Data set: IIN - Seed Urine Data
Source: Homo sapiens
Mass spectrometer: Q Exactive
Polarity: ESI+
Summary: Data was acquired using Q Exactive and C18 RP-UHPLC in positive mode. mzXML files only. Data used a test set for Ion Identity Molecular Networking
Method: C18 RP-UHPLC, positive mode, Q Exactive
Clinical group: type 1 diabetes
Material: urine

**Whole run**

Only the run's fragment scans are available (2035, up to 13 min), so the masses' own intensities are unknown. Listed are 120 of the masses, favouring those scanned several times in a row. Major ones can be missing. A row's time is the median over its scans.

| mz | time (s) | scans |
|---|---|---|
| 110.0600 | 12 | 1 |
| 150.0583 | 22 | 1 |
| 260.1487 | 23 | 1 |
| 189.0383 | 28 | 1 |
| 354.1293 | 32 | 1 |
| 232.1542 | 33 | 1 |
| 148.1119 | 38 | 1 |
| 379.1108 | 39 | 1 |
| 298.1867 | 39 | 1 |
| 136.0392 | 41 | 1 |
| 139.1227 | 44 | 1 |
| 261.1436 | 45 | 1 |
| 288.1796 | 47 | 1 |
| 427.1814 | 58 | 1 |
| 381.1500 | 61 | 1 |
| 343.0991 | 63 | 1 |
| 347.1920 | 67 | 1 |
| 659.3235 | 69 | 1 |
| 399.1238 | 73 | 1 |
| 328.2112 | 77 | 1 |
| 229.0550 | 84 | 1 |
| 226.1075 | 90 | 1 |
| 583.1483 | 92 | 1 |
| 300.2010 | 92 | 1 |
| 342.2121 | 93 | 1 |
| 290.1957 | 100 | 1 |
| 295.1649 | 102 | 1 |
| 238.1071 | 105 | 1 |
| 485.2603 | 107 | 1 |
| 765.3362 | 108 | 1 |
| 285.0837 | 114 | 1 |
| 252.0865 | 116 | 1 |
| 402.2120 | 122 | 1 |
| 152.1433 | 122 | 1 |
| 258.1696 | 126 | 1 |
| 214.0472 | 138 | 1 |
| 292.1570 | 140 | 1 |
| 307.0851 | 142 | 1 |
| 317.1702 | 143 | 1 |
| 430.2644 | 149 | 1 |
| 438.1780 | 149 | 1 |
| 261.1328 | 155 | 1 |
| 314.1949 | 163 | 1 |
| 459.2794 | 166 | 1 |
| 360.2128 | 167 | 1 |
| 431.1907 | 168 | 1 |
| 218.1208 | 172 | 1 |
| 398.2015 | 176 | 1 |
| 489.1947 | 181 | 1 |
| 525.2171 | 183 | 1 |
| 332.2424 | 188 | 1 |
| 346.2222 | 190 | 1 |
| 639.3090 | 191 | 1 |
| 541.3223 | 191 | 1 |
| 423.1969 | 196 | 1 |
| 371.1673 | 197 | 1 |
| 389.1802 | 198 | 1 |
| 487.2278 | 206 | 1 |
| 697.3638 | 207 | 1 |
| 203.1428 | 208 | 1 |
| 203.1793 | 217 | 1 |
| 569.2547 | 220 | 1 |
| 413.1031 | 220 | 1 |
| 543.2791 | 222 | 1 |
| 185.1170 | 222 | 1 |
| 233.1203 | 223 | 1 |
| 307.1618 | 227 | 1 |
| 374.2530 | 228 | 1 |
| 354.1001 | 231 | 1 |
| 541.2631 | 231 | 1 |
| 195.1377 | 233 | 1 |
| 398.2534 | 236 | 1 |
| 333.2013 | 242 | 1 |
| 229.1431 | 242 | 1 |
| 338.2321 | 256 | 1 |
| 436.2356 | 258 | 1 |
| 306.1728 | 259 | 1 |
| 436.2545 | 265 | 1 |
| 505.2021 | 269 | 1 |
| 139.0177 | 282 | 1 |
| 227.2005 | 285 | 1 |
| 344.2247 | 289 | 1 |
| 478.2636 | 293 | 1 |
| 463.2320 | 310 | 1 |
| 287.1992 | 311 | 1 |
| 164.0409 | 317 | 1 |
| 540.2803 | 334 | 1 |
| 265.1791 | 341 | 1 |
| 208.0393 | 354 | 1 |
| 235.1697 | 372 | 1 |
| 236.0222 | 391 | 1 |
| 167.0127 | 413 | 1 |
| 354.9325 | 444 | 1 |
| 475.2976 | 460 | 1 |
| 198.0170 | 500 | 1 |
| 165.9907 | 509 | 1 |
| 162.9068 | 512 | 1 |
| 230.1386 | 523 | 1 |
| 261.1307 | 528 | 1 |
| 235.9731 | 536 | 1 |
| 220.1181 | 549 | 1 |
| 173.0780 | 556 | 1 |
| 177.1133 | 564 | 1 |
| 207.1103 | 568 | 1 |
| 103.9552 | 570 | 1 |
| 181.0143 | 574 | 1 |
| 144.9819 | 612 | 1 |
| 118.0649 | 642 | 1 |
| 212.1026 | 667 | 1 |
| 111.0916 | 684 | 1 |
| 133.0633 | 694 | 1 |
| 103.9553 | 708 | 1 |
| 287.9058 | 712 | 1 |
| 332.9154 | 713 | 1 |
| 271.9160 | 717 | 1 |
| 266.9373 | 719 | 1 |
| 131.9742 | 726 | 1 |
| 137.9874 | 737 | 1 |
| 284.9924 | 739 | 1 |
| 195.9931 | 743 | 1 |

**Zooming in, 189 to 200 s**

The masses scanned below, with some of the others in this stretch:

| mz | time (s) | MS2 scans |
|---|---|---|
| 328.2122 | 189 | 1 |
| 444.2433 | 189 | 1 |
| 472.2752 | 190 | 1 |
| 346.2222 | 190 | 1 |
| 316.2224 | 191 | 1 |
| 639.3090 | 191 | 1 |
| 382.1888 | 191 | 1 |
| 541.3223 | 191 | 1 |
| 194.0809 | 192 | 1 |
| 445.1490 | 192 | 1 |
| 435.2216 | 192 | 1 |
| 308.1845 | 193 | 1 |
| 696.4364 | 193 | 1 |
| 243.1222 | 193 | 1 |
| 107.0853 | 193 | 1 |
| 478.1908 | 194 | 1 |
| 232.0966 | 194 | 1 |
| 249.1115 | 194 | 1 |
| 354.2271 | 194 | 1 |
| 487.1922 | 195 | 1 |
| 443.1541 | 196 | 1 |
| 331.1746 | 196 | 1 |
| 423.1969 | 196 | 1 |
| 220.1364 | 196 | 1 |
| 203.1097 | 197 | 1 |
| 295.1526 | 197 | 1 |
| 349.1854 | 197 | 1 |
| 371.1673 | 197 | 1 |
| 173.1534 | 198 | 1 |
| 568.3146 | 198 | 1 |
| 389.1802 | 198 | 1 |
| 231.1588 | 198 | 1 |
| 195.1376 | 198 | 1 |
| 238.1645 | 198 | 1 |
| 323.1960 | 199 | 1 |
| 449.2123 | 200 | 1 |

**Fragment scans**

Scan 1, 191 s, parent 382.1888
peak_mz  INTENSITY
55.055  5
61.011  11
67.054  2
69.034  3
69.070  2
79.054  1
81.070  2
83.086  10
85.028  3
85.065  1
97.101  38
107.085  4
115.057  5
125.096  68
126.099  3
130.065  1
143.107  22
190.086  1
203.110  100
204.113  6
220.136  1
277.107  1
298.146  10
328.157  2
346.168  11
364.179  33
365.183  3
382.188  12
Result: Tentative composition C16H32NO7S+.
Fragment ions: 382.188 = C16H32NO7S+ precursor; 364.179 = C16H30NO6S+; 346.168 = C16H28NO5S+; 298.146 = C15H24NO3S+; 203.110 = C10H19O2S+; 143.107 = C8H15O2+; 125.096 = C8H13O+; 115.057 = C6H11S+; 107.085 = C8H11+; 97.101 = C7H13+; 83.086 = C6H11+; 61.011 = C2H5S+; 55.055 = C4H7+

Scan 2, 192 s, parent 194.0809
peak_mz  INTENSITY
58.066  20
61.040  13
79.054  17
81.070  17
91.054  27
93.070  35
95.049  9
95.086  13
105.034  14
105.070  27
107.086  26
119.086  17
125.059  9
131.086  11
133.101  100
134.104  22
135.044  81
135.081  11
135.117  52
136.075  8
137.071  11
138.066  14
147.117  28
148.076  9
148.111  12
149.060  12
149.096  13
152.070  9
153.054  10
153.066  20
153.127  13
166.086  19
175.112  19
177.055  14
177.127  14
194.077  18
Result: Tentative composition C10H12NO3+.
Fragment ions: 177.055 = C10H9O3+; 166.086 = C9H12NO2+; 153.054 = C8H9O3+; 152.070 = C8H10NO2+; 149.060 = C9H9O2+; 148.076 = C9H10NO+; 136.075 = C8H10NO+; 135.081 = C9H11O+; 135.044 = C8H7O2+; 125.059 = C7H9O2+; 119.086 = C9H11+; 107.086 = C8H11+; 105.070 = C8H9+; 105.034 = C7H5O+; 95.086 = C7H11+; 95.049 = C6H7O+; 93.070 = C7H9+; 91.054 = C7H7+; 81.070 = C6H9+; 79.054 = C6H7+; 58.066 = C3H8N+

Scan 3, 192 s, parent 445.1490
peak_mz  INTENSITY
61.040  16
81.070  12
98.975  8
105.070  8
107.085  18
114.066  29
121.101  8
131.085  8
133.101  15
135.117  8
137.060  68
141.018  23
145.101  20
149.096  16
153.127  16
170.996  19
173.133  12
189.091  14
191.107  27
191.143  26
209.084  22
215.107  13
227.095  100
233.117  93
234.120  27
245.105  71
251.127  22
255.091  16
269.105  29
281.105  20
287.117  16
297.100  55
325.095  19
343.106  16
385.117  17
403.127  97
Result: Fragments with one fitting formula: 153.127 C10H17O+, 149.096 C10H13O+, 145.101 C11H13+, 141.018 C6H5O4+, 135.117 C10H15+, 133.101 C10H13+, 131.085 C10H11+, 121.101 C9H13+, 114.066 C4H8N3O+, 107.085 C8H11+, 105.070 C8H9+, 81.070 C6H9+. No formula scored well. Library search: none.

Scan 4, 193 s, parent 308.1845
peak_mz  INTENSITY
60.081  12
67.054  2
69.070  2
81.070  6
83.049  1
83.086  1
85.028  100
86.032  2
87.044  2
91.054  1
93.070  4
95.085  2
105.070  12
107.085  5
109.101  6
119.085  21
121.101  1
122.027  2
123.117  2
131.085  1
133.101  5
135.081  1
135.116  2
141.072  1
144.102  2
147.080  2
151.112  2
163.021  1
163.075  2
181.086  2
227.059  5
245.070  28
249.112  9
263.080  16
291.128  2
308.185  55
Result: A weak lead: CAR 10:4, C17H25NO4, [M+H]+.
Fragment ions: 308.185 = C17H26NO4+ precursor; 249.112 = C14H17O4+; 133.101 = C10H13+; 119.085 = C9H11+; 109.101 = C8H13+; 107.085 = C8H11+; 105.070 = C8H9+; 85.028 = C4H5O2+; 81.070 = C6H9+; 60.081 = C3H10N+

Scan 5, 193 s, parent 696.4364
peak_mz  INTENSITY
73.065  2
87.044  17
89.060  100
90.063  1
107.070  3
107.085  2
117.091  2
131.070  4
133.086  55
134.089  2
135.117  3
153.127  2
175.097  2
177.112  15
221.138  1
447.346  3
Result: Likely HO-PEG15-OH, OCCOCCOCCOCCOCCOCCOCCOCCOCCOCCOCCOCCOCCOCCOCCO (C30H62O16, [M+NH4]+). Class: Organooxygen compounds.
Possible structures for C30H62O16 [M+NH4]+ (probability): HO-PEG15-OH, OCCOCCOCCOCCOCCOCCOCCOCCOCCOCCOCCOCCOCCOCCOCCO (89%); something else (11%)
Fragment ions: 177.112 = C8H17O4+ (piece *CCOCCOCCOCCO); 133.086 = C6H13O3+ (piece *CCOCCOCCO); 89.060 = C4H9O2+ (piece *CCOCCO); 87.044 = C4H7O2+

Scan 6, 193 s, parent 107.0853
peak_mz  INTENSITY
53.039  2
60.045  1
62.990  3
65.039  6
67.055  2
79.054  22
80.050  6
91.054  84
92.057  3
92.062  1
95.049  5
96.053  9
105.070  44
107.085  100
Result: Ion formula C8H11+; adduct and structure open.
Fragment ions: 107.085 = C8H11+ precursor; 91.054 = C7H7+; 79.054 = C6H7+; 65.039 = C5H5+

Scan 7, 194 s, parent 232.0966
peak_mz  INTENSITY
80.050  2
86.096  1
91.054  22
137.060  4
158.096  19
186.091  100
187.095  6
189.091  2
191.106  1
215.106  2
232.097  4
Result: Ion C13H14NO3+, likely [M+H]+ of C13H13NO3; structure open.
Fragment ions: 232.097 = C13H14NO3+ precursor; 186.091 = C12H12NO+; 158.096 = C11H12N+; 91.054 = C7H7+

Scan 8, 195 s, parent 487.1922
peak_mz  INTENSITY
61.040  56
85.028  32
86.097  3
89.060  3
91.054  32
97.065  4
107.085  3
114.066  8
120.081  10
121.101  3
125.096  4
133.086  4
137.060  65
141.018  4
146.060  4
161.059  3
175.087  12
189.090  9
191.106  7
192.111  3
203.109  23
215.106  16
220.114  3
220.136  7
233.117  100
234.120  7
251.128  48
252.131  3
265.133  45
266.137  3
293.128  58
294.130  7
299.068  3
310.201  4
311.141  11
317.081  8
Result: Fragments with one fitting formula: 120.081 C8H10N+, 114.066 C4H8N3O+, 91.054 C7H7+, 85.028 C4H5O2+. No formula scored well. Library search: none.

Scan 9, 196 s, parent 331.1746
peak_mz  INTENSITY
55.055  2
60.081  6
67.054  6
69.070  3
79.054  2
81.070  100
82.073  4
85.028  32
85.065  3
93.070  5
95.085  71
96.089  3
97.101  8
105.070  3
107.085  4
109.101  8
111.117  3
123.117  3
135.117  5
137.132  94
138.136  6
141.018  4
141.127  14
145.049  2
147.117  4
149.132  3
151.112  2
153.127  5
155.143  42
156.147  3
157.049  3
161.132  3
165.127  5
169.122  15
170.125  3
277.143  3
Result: Ion formula C16H27O7+; adduct and structure open.
Fragment ions: 169.122 = C10H17O2+; 165.127 = C11H17O+; 155.143 = C10H19O+; 153.127 = C10H17O+; 141.127 = C9H17O+; 137.132 = C10H17+; 135.117 = C10H15+; 109.101 = C8H13+; 97.101 = C7H13+; 95.085 = C7H11+; 93.070 = C7H9+; 85.028 = C4H5O2+; 81.070 = C6H9+; 67.054 = C5H7+

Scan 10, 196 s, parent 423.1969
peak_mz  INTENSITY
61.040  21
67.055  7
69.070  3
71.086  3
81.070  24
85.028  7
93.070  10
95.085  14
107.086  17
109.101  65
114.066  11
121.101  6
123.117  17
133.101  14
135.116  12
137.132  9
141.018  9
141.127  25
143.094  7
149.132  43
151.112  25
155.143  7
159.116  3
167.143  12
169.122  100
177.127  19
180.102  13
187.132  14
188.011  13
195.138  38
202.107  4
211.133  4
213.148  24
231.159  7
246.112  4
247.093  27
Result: Fragments with one fitting formula: 169.122 C10H17O2+, 167.143 C11H19O+, 155.143 C10H19O+, 151.112 C10H15O+, 149.132 C11H17+, 141.127 C9H17O+, 141.018 C6H5O4+, 137.132 C10H17+, 135.116 C10H15+, 133.101 C10H13+, 123.117 C9H15+, 121.101 C9H13+, 114.066 C4H8N3O+, 109.101 C8H13+, 107.086 C8H11+, 95.085 C7H11+, 93.070 C7H9+, 85.028 C4H5O2+, 81.070 C6H9+, 67.055 C5H7+. No formula scored well. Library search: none.

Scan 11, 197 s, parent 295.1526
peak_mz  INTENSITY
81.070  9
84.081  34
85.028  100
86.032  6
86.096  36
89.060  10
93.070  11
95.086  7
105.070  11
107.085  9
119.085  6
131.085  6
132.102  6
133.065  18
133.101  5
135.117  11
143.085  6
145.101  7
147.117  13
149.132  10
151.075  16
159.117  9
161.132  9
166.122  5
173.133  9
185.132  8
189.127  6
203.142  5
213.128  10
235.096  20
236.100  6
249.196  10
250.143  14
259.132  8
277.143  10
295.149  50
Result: Precursor loses H2O to 277.143. Fragments with one fitting formula: 173.133 C13H17+, 166.122 C10H16NO+, 161.132 C12H17+, 159.117 C12H15+, 149.132 C11H17+, 147.117 C11H15+, 145.101 C11H13+, 143.085 C11H11+, 135.117 C10H15+, 133.101 C10H13+, 132.102 C6H14NO2+, 131.085 C10H11+, 119.085 C9H11+, 107.085 C8H11+, 105.070 C8H9+, 95.086 C7H11+, 93.070 C7H9+, 89.060 C4H9O2+, 86.096 C5H12N+, 85.028 C4H5O2+, 84.081 C5H10N+, 81.070 C6H9+. No formula scored well. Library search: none.

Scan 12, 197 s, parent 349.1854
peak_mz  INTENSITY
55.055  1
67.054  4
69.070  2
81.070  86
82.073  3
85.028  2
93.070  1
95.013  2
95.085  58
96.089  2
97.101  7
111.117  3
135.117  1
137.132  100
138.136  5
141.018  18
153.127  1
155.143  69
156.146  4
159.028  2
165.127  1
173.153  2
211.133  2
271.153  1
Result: Ion C16H29O8+, likely [M+H]+ of C16H28O8; structure open.
Fragment ions: 155.143 = C10H19O+; 141.018 = C6H5O4+; 137.132 = C10H17+; 97.101 = C7H13+; 95.085 = C7H11+; 81.070 = C6H9+

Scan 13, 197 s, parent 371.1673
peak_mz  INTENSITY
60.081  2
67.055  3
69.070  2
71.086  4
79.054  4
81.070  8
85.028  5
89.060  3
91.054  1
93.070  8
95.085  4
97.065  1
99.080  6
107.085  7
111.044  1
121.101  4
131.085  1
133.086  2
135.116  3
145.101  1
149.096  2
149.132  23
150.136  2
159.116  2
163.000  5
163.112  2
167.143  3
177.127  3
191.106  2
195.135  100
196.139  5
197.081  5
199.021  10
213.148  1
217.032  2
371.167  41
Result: Appears at about the same time as scan 12, and together they fit one molecule, C16H28O8, as [M+H]+ there and [M+Na]+ here. The ion is then C16H28NaO8+.
Fragment ions: 371.167 = C16H28NaO8+ precursor; 199.021 = C6H8NaO6+; 197.081 = C10H13O4+; 195.135 = C10H20NaO2+; 149.132 = C11H17+; 107.085 = C8H11+; 99.080 = C6H11O+; 95.085 = C7H11+; 93.070 = C7H9+; 85.028 = C4H5O2+; 81.070 = C6H9+; 79.054 = C6H7+; 71.086 = C5H11+

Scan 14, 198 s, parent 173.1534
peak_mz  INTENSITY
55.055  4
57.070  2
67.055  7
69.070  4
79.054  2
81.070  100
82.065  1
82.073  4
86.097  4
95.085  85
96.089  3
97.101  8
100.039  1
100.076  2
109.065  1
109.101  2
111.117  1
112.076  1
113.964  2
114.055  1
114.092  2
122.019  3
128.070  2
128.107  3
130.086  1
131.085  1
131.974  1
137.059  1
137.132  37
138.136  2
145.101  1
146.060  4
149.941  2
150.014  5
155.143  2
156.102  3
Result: Ion C10H21O2+, likely [M+H]+ of C10H20O2; structure open.
Possible structures for C10H20O2 [M+H]+ (probability): P-Menthane-3,8-diol, CC1CCC(C(C)(C)O)C(O)C1 (17%); Terpin, CC1(O)CCC(C(C)(C)O)CC1 (17%); something else (66%)
Fragment ions: 137.132 = C10H17+; 97.101 = C7H13+; 95.085 = C7H11+; 81.070 = C6H9+; 69.070 = C5H9+; 67.055 = C5H7+

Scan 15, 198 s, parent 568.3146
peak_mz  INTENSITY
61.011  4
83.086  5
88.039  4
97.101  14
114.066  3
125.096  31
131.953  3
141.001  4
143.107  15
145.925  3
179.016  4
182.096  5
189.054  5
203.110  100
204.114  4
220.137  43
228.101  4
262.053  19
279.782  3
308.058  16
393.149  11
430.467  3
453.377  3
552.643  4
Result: Fragments with one fitting formula: 143.107 C8H15O2+, 125.096 C8H13O+, 97.101 C7H13+. No formula scored well. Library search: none.

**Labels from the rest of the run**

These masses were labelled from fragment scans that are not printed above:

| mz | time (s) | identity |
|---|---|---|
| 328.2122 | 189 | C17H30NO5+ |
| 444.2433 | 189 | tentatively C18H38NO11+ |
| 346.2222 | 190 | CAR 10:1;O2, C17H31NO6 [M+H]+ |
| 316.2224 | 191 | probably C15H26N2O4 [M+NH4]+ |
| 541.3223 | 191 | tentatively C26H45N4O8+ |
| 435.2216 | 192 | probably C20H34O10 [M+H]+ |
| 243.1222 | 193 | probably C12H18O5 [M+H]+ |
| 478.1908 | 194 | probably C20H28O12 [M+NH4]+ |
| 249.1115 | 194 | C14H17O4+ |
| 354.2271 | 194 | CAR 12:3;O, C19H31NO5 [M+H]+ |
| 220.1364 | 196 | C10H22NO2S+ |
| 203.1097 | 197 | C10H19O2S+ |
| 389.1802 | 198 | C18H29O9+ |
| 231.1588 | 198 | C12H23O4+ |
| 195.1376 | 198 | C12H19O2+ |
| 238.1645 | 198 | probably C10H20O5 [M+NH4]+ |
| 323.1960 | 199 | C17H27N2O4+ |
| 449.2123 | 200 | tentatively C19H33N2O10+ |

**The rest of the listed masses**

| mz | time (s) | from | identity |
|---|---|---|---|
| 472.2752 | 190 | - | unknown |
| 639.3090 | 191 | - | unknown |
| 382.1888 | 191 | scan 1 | tentatively C16H32NO7S+ |
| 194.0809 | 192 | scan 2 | tentatively C10H12NO3+ |
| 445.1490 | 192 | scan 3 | unknown |
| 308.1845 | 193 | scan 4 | tentatively CAR 10:4, C17H25NO4 [M+H]+ |
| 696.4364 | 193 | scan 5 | likely HO-PEG15-OH, C30H62O16 [M+NH4]+, usually a lab contaminant |
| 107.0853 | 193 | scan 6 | C8H11+ |
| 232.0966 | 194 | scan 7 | probably C13H13NO3 [M+H]+ |
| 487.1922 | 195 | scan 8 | unknown |
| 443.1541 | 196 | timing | probably [M+H-H2O]+ of the molecule that gives 478.1908 (C20H28O12) |
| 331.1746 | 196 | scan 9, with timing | probably [M+H-H2O]+ of the molecule that gives 349.1854 (C16H28O8) |
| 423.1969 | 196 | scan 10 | unknown |
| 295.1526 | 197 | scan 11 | unknown |
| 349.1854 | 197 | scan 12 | probably C16H28O8 [M+H]+ |
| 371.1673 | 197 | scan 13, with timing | probably [M+Na]+ of the molecule that gives 349.1854 (C16H28O8) |
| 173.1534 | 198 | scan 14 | probably C10H20O2 [M+H]+ |
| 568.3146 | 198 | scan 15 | unknown |

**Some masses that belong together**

- At 194 s, 2 masses probably come from one molecule, C20H28O12: 478.1908 [M+NH4]+ and 443.1541 [M+H-H2O]+.
- At 197 s, 3 masses probably come from one molecule, C16H28O8: 349.1854 [M+H]+, 371.1673 [M+Na]+ and 331.1746 [M+H-H2O]+.